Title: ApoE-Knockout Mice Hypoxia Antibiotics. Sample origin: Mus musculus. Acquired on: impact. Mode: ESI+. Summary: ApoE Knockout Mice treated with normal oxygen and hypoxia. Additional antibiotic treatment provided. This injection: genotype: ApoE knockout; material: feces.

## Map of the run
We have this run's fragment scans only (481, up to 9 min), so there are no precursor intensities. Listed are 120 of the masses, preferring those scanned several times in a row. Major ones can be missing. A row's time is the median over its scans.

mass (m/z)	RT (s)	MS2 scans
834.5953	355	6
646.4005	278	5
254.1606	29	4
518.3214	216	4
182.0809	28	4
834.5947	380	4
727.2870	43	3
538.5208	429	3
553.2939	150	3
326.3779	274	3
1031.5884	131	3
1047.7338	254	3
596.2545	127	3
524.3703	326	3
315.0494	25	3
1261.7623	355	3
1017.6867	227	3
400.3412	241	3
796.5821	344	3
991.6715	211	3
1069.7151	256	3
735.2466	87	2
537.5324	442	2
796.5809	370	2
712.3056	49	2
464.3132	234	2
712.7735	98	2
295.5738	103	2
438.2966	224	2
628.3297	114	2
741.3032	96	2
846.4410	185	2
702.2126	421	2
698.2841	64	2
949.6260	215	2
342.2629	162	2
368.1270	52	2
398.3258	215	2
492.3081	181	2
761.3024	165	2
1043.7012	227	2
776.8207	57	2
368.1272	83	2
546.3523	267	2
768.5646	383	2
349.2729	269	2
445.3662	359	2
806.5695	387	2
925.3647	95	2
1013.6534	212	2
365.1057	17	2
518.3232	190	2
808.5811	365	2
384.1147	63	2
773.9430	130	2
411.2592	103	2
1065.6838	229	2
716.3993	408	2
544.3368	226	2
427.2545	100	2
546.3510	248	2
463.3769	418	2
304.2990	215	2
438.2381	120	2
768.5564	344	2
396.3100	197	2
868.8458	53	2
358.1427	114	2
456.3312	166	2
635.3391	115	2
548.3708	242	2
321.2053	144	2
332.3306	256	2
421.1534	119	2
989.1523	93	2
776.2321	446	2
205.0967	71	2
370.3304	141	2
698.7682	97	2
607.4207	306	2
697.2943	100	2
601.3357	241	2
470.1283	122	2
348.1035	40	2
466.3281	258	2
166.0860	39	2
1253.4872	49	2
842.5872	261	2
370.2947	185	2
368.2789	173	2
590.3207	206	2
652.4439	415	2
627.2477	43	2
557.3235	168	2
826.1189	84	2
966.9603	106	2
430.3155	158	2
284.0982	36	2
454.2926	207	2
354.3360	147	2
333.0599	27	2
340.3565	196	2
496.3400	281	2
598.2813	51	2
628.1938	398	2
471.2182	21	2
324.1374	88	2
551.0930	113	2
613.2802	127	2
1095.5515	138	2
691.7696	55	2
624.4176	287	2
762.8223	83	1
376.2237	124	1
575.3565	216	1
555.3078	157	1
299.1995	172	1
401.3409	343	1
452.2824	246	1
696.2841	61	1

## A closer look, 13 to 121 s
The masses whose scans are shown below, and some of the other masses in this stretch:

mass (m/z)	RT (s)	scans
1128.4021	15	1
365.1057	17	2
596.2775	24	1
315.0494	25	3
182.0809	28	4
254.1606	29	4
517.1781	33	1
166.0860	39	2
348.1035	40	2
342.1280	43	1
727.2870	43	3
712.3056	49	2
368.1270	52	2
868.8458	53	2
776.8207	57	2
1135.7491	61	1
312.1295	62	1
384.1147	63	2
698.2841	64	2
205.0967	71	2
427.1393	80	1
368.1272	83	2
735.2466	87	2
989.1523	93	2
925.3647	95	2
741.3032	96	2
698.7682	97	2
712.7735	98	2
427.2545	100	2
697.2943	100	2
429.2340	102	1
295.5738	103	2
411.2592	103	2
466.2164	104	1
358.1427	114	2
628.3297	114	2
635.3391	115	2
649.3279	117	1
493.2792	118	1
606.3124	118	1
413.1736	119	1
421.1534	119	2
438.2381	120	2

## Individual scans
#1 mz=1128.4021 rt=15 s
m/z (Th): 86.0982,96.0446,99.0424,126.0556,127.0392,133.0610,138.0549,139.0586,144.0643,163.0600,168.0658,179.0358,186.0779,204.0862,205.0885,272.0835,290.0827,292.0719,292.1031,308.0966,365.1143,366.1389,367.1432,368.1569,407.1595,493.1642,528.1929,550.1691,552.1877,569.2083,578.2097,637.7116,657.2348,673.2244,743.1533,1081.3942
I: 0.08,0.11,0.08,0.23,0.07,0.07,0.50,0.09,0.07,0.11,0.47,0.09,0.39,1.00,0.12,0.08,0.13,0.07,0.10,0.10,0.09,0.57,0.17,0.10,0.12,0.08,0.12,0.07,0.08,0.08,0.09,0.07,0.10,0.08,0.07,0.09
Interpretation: Fragments with one fitting formula: 168.0658 C8H10NO3+, 144.0643 C6H10NO3+, 138.0549 C7H8NO2+, 127.0392 C6H7O3+, 96.0446 C5H6NO+.

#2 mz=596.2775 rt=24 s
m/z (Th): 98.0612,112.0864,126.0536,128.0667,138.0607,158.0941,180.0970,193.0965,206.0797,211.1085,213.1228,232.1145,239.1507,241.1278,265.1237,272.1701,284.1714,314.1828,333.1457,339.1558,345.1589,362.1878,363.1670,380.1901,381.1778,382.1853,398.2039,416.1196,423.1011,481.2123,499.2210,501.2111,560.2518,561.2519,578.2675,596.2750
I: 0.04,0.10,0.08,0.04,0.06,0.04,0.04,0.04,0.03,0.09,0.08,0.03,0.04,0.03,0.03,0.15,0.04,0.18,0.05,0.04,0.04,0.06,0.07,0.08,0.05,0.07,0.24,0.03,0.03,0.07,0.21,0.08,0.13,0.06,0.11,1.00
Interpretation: Losses from the precursor: H2O to 578.2675, C12H20O10 to 272.1701.

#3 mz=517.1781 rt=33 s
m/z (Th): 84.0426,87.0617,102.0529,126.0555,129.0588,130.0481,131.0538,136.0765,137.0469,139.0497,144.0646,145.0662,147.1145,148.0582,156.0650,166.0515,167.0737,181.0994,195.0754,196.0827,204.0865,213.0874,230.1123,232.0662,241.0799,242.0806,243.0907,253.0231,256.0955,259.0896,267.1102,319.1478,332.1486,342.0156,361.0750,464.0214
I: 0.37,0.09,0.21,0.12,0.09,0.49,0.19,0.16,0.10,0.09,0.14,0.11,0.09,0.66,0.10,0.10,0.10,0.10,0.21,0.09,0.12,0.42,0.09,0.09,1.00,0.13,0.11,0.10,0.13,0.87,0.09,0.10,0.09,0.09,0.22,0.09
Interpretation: Tentative composition C20H29N4O12+. Estimated probability 0.52.
Peak assignments:
139.0497: C6H7N2O2+
144.0646: C6H10NO3+
156.0650: C7H10NO3+
181.0994: C14H13+
195.0754: C9H11N2O3+
204.0865: C8H14NO5+
213.0874: C9H13N2O4+
230.1123: C9H16N3O4+
232.0662: C5H14NO9+
241.0799: C10H13N2O5+
243.0907: C17H11N2+
256.0955: C15H14NO3+
267.1102: C16H15N2O2+
319.1478: C13H23N2O7+ (C7H6N2O5 lost)
332.1486: C18H22NO5+ (C2H7N3O7 lost)
361.0750: C14H17O11+ (C6H12N4O lost)

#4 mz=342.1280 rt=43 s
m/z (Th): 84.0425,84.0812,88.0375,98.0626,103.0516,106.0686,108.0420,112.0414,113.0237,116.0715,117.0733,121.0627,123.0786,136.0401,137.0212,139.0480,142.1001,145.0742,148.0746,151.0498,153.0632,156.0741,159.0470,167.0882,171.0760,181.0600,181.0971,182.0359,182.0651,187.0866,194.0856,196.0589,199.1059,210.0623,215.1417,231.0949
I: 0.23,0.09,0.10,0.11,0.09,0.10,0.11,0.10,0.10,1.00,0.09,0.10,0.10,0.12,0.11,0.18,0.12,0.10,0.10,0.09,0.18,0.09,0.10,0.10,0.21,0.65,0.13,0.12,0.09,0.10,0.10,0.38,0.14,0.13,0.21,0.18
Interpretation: Tentative composition C14H20N3O7+. This scan alone may not settle the call. Estimated probability 0.74.
Peak assignments:
84.0812: C5H10N+
113.0237: C5H5O3+
123.0786: C6H9N3+•
137.0212: C5H3N3O2+•
148.0746: C9H10NO+ (C5H10N2O6 lost)
151.0498: C7H7N2O2+ (C7H13NO5 lost)
171.0760: C7H11N2O3+ (C7H9NO4 lost)
181.0600: C8H9N2O3+ (C6H11NO4 lost)
181.0971: C9H13N2O2+ (C5H7NO5 lost)
187.0866: C11H11N2O+ (C3H9NO6 lost)
196.0589: C9H10NO4+ (C5H10N2O3 lost)
199.1059: C9H15N2O3+ (C5H5NO4 lost)
210.0623: C9H10N2O4+•

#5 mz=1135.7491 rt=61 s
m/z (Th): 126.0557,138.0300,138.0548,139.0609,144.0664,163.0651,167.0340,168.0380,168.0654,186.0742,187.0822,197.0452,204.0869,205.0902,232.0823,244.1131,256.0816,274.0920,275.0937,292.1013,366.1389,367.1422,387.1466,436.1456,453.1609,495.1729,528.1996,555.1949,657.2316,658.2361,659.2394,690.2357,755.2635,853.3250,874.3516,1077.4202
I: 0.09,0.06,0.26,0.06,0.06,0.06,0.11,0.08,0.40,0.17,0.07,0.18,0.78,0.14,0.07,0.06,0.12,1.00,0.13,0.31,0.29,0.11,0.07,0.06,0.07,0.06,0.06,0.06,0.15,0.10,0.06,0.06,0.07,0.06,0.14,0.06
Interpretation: Fragments with one fitting formula: 168.0654 C8H10NO3+, 138.0548 C7H8NO2+.

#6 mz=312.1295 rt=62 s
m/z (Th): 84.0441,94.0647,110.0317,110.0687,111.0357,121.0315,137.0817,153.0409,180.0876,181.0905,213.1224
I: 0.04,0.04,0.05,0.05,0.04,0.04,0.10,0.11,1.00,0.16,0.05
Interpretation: [M+H]+ of C12H17N5O5; best candidate, uncertain: N2,N2-Dimethylguanosine, CN(C)c1nc2c(ncn2C2OC(CO)C(O)C2O)c(=O)[nH]1. Estimated probability 0.58.
Possible structures for C12H17N5O5 [M+H]+ (probability):
N2,N2-Dimethylguanosine, CN(C)c1nc2c(ncn2C2OC(CO)C(O)C2O)c(=O)[nH]1: 58%
none of these: 42%
Peak assignments:
84.0441: C4H6NO+
94.0647: C6H8N+
137.0817: C6H9N4+ (C6H9NO5 lost)
153.0409: C5H5N4O2+ (C7H13NO3 lost)
180.0876: C7H10N5O+ (C5H8O4 lost)
213.1224: C10H17N2O3+ (C2HN3O2 lost)

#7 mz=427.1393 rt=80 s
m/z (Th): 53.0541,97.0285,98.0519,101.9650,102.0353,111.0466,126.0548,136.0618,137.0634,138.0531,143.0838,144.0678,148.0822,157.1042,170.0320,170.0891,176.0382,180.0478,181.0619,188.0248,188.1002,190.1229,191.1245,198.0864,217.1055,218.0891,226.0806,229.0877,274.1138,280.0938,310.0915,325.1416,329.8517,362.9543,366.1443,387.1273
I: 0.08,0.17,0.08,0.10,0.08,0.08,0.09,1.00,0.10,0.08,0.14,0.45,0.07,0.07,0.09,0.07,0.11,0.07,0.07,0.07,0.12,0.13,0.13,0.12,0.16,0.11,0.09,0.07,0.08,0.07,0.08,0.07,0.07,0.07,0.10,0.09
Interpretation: Tentative composition C16H23N6O6S+. Estimated probability 0.58.
Possible structures for C16H22N6O6S [M+H]+ (probability):
CC(=O)NC(CCSCC1OC(n2cnc3c(N)ncnc32)C(O)C1O)C(=O)O (in silico): 11%
none of these: 89%
Peak assignments:
97.0285: C5H5O2+
101.9650: C2NO2S+
126.0548: C6H8NO2+
136.0618: C5H6N5+
144.0678: C9H8N2+•
157.1042: C9H17S+
180.0478: C9H10NOS+
190.1229: C12H16NO+
198.0864: C8H12N3O3+
217.1055: C10H17O5+
226.0806: C9H12N3O4+
274.1138: C9H16N5O5+ (C7H7NOS lost)
310.0915: C15H12N5O3+
325.1416: C13H21N6O2S+ (C3H2O4 lost)
366.1443: C15H22N6O3S+•

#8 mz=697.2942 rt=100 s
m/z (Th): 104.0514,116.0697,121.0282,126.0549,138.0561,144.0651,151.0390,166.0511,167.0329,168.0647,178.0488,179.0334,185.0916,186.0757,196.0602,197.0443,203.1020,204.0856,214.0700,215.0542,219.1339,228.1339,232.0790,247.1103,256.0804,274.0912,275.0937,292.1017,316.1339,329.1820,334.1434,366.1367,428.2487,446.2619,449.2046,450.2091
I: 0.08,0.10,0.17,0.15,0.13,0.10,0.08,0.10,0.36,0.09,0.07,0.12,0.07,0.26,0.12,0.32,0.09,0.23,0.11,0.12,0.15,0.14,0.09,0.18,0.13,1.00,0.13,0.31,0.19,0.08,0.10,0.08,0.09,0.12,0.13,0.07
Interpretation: Level 4: C28H48N4O14S | [M+H]+.
Peak assignments:
104.0514: C4H10NS+
116.0697: C5H10NO2+
121.0282: C7H5O2+
126.0549: C6H8NO2+
144.0651: C6H10NO3+
151.0390: C8H7O3+
167.0329: C8H7O4+
168.0647: C8H10NO3+
178.0488: C9H8NO3+
185.0916: C8H13N2O3+
186.0757: C8H12NO4+
196.0602: C9H10NO4+
203.1020: C8H15N2O4+
204.0856: C8H14NO5+
214.0700: C9H12NO5+
219.1339: C9H19N2O4+
228.1339: C10H18N3O3+
232.0790: C13H14NOS+
256.0804: C11H14NO6+
274.0912: C11H16NO7+
292.1017: C11H18NO8+
428.2487: C18H38NO10+
446.2619: C24H36N3O5+

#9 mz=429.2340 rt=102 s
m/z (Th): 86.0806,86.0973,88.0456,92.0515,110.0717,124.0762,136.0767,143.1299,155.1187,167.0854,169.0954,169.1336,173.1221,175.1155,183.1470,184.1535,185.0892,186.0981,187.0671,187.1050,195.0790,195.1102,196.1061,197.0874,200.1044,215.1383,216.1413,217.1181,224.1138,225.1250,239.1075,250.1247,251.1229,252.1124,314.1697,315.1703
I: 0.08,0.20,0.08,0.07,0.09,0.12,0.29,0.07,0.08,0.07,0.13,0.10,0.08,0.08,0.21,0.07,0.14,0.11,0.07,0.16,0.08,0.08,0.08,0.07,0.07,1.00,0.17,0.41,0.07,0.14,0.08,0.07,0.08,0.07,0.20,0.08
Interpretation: Fragments with one fitting formula: 169.1336 C9H17N2O+, 124.0762 C7H10NO+.

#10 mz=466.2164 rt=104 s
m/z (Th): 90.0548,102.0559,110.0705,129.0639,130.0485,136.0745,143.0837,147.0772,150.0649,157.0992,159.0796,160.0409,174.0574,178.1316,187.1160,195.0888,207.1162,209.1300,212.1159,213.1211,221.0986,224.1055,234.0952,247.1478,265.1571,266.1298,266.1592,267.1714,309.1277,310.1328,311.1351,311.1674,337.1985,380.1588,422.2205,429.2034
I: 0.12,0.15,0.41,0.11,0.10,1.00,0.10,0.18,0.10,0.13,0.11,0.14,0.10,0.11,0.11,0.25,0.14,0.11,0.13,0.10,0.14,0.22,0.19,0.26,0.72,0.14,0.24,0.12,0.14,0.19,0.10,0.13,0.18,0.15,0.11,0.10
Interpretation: Fragments with one fitting formula: 110.0705 C5H8N3+, 90.0548 C3H8NO2+. Often a marker: 110.0705 (histidine immonium); isomers are possible.

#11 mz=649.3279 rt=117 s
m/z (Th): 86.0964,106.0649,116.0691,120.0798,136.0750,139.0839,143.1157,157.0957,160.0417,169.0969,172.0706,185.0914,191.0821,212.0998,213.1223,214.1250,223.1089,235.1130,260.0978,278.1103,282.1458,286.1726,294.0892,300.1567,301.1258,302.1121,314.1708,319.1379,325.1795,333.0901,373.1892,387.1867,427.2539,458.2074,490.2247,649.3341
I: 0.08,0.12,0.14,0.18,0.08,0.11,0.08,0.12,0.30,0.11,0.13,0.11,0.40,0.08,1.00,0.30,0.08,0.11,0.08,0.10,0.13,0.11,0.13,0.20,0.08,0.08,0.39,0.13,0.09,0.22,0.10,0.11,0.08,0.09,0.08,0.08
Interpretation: Fragments with one fitting formula: 172.0706 C6H10N3O3+, 120.0798 C8H10N+, 106.0649 C7H8N+, 86.0964 C5H12N+. Often a marker: 120.0798 (phenylalanine immonium); isomers are possible.

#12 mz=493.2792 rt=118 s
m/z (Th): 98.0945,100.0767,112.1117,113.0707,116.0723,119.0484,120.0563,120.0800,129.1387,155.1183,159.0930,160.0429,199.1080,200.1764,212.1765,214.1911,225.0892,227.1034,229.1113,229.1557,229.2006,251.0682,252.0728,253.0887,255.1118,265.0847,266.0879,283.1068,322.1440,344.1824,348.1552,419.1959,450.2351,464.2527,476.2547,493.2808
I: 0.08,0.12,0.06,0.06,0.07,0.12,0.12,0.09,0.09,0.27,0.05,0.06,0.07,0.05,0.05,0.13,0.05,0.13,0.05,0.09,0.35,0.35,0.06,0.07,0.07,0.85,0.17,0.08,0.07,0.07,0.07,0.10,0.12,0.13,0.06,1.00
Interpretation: C28H37N4O4+; most likely C28H36N4O4 as [M+H]+. No structure assigned. Estimated probability 0.91.
Possible structures for C28H36N4O4 [M+H]+ (probability):
O=C1C2c3cc(ccc3OC2c2ccc(O)cc2)C2CC(O)=NCCCN1CCCCNCCCN2: 27%
O=C1CC2NCCCNCCCCN(CCCN1)C(=O)C=Cc1ccc(O)c(c1)Oc1ccc2cc1: 15%
O=C1CC2NCCCNCCCCN(CCCN1)C(=O)C1c3c(cccc32)OC1c1ccc(O)cc1: 14%
none of these: 44%
Peak assignments:
112.1117: C7H14N+
113.0707: C5H9N2O+
119.0484: C8H7O+
120.0563: C8H8O+•
120.0800: C8H10N+
129.1387: C7H17N2+
155.1183: C8H15N2O+
199.1080: C9H15N2O3+
214.1911: C11H24N3O+
225.0892: C15H13O2+
227.1034: C13H13N3O+•
229.1557: C14H19N3+•
229.2006: C11H25N4O+
255.1118: C15H15N2O2+
265.0847: C17H13O3+
283.1068: C16H15N2O3+
322.1440: C20H20NO3+ (C8H17N3O lost)
419.1959: C25H27N2O4+ (C3H10N2 lost)
450.2351: C26H32N3O4+ (C2H5N lost)
464.2527: C27H34N3O4+ (CH3N lost)
476.2547: C28H34N3O4+ (NH3 lost)
493.2808: C28H37N4O4+ (precursor)

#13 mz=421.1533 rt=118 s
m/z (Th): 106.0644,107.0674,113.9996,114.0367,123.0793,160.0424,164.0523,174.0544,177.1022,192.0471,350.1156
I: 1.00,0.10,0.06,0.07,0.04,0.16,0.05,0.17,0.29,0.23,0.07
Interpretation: [M+H]+ of C19H24N4O5S; a weak lead is CC(N)C(=O)NC(C(=O)NC1C(=O)N2C1SC(C)(C)C2C(=O)O)c1ccccc1 or something close to it. Estimated probability 0.62.
Peak assignments:
106.0644: C7H8N+
113.9996: C4H4NOS+
114.0367: C5H8NS+
123.0793: C8H11O+
160.0424: C6H10NO2S+
164.0523: C9H10NS+
174.0544: C10H8NO2+
177.1022: C10H13N2O+
192.0471: C10H10NOS+
350.1156: C16H20N3O4S+ (C3H5NO lost)

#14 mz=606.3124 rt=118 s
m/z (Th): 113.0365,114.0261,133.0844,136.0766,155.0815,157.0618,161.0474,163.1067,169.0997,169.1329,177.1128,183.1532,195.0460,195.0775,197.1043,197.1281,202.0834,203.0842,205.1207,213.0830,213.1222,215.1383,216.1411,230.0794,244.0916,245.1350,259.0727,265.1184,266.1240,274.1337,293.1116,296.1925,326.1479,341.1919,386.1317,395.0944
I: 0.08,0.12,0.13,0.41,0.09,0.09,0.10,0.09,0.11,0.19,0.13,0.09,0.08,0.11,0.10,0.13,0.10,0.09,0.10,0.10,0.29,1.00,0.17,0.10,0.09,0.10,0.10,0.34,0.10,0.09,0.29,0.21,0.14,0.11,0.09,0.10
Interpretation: C29H44N5O9+; most likely C29H43N5O9 as [M+H]+. No structure assigned. This scan alone may not settle the call. Estimated probability 0.92.
Possible structures for C29H43N5O9 [M+H]+ (probability):
CC(C)C(NC(=O)C1CCCN1C(=O)C(NC(=O)C(CCC(=O)O)NC(=O)C(N)Cc1ccc(O)cc1)C(C)C)C(=O)O (in silico): 16%
none of these: 84%
Peak assignments:
155.0815: C7H11N2O2+
163.1067: C6H15N2O3+
169.0997: C13H13+
169.1329: C9H17N2O+
177.1128: C9H13N4+
195.0775: C12H9N3+•
197.1043: C10H15NO3+•
197.1281: C10H17N2O2+
203.0842: C16H11+
205.1207: C13H17O2+
213.0830: C4H13N4O6+
213.1222: C10H17N2O3+
215.1383: C10H19N2O3+
230.0794: C13H12NO3+
244.0916: C9H14N3O5+
265.1184: C13H17N2O4+
293.1116: C14H17N2O5+
296.1925: C10H26N5O5+
326.1479: C18H20N3O3+
341.1919: C13H29N2O8+
386.1317: C19H20N3O6+

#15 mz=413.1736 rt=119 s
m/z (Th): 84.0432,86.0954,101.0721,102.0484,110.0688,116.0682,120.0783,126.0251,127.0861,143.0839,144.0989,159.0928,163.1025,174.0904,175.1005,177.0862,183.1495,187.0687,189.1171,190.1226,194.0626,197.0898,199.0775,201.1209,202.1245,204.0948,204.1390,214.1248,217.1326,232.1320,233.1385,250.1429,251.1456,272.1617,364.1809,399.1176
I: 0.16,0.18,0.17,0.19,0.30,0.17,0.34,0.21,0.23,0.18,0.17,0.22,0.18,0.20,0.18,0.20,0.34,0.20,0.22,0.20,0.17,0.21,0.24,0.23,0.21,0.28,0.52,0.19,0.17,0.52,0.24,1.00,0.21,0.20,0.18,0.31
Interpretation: Tentative composition C19H29N2O6S+. Estimated probability 0.80.
Peak assignments:
84.0432: C4H6NO+
86.0954: C5H12N+
126.0251: C5H6N2S+•
127.0861: C6H11N2O+
174.0904: C11H12NO+
177.0862: C6H13N2O4+
183.1495: C10H19N2O+
190.1226: C12H16NO+
194.0626: C10H12NOS+
199.0775: C10H15O2S+
202.1245: C10H20NOS+
204.0948: C13H16S+•
214.1248: C11H20NOS+ (C8H9NO5 lost)
217.1326: C13H17N2O+ (C6H12O5S lost)
232.1320: C14H18NO2+ (C5H11NO4S lost)
233.1385: C11H21O5+ (C8H8N2OS lost)
250.1429: C14H20NO3+ (C5H9NO3S lost)

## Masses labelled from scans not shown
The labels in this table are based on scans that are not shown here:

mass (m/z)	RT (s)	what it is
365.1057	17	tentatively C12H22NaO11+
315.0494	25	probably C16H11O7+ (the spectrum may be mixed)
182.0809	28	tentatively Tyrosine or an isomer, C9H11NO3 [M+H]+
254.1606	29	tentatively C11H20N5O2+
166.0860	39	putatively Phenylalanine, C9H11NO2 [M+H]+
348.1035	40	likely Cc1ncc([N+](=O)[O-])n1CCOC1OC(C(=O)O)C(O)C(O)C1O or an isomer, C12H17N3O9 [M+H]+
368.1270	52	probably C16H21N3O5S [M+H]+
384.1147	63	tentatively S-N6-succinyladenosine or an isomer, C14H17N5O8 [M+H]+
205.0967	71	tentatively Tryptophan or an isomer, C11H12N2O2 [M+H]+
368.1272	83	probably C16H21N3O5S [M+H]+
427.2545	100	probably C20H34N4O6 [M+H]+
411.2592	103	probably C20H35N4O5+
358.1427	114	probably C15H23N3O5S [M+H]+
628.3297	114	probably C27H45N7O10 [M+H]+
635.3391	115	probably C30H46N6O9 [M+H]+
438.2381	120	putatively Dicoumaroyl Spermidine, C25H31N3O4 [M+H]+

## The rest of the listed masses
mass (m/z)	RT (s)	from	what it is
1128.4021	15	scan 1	unassigned
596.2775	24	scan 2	unassigned
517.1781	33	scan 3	tentatively C20H29N4O12+
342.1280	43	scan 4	tentatively C14H20N3O7+
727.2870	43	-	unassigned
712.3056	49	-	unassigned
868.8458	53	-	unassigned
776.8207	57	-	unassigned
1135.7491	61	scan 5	unassigned
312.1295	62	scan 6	tentatively N2,N2-Dimethylguanosine, C12H17N5O5 [M+H]+
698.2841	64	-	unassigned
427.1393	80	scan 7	tentatively C16H23N6O6S+
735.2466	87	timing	probably [2M+H]+ of the molecule that gives 368.1272 (C16H21N3O5S)
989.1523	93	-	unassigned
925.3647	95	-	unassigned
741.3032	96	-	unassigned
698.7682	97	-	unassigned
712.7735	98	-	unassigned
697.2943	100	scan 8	probably C28H48N4O14S [M+H]+
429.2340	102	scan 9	unassigned
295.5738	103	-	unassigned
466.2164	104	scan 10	unassigned
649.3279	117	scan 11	unassigned
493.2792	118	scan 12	probably C28H36N4O4 [M+H]+
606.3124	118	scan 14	probably C29H43N5O9 [M+H]+
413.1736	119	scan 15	tentatively C19H29N2O6S+
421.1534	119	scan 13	tentatively CC(N)C(=O)NC(C(=O)NC1C(=O)N2C1SC(C)(C)C2C(=O)O)c1ccccc1 or an isomer, C19H24N4O5S [M+H]+

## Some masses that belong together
- At 83 s, 2 masses probably come from one molecule, C16H21N3O5S: 368.1272 [M+H]+ and 735.2466 [2M+H]+.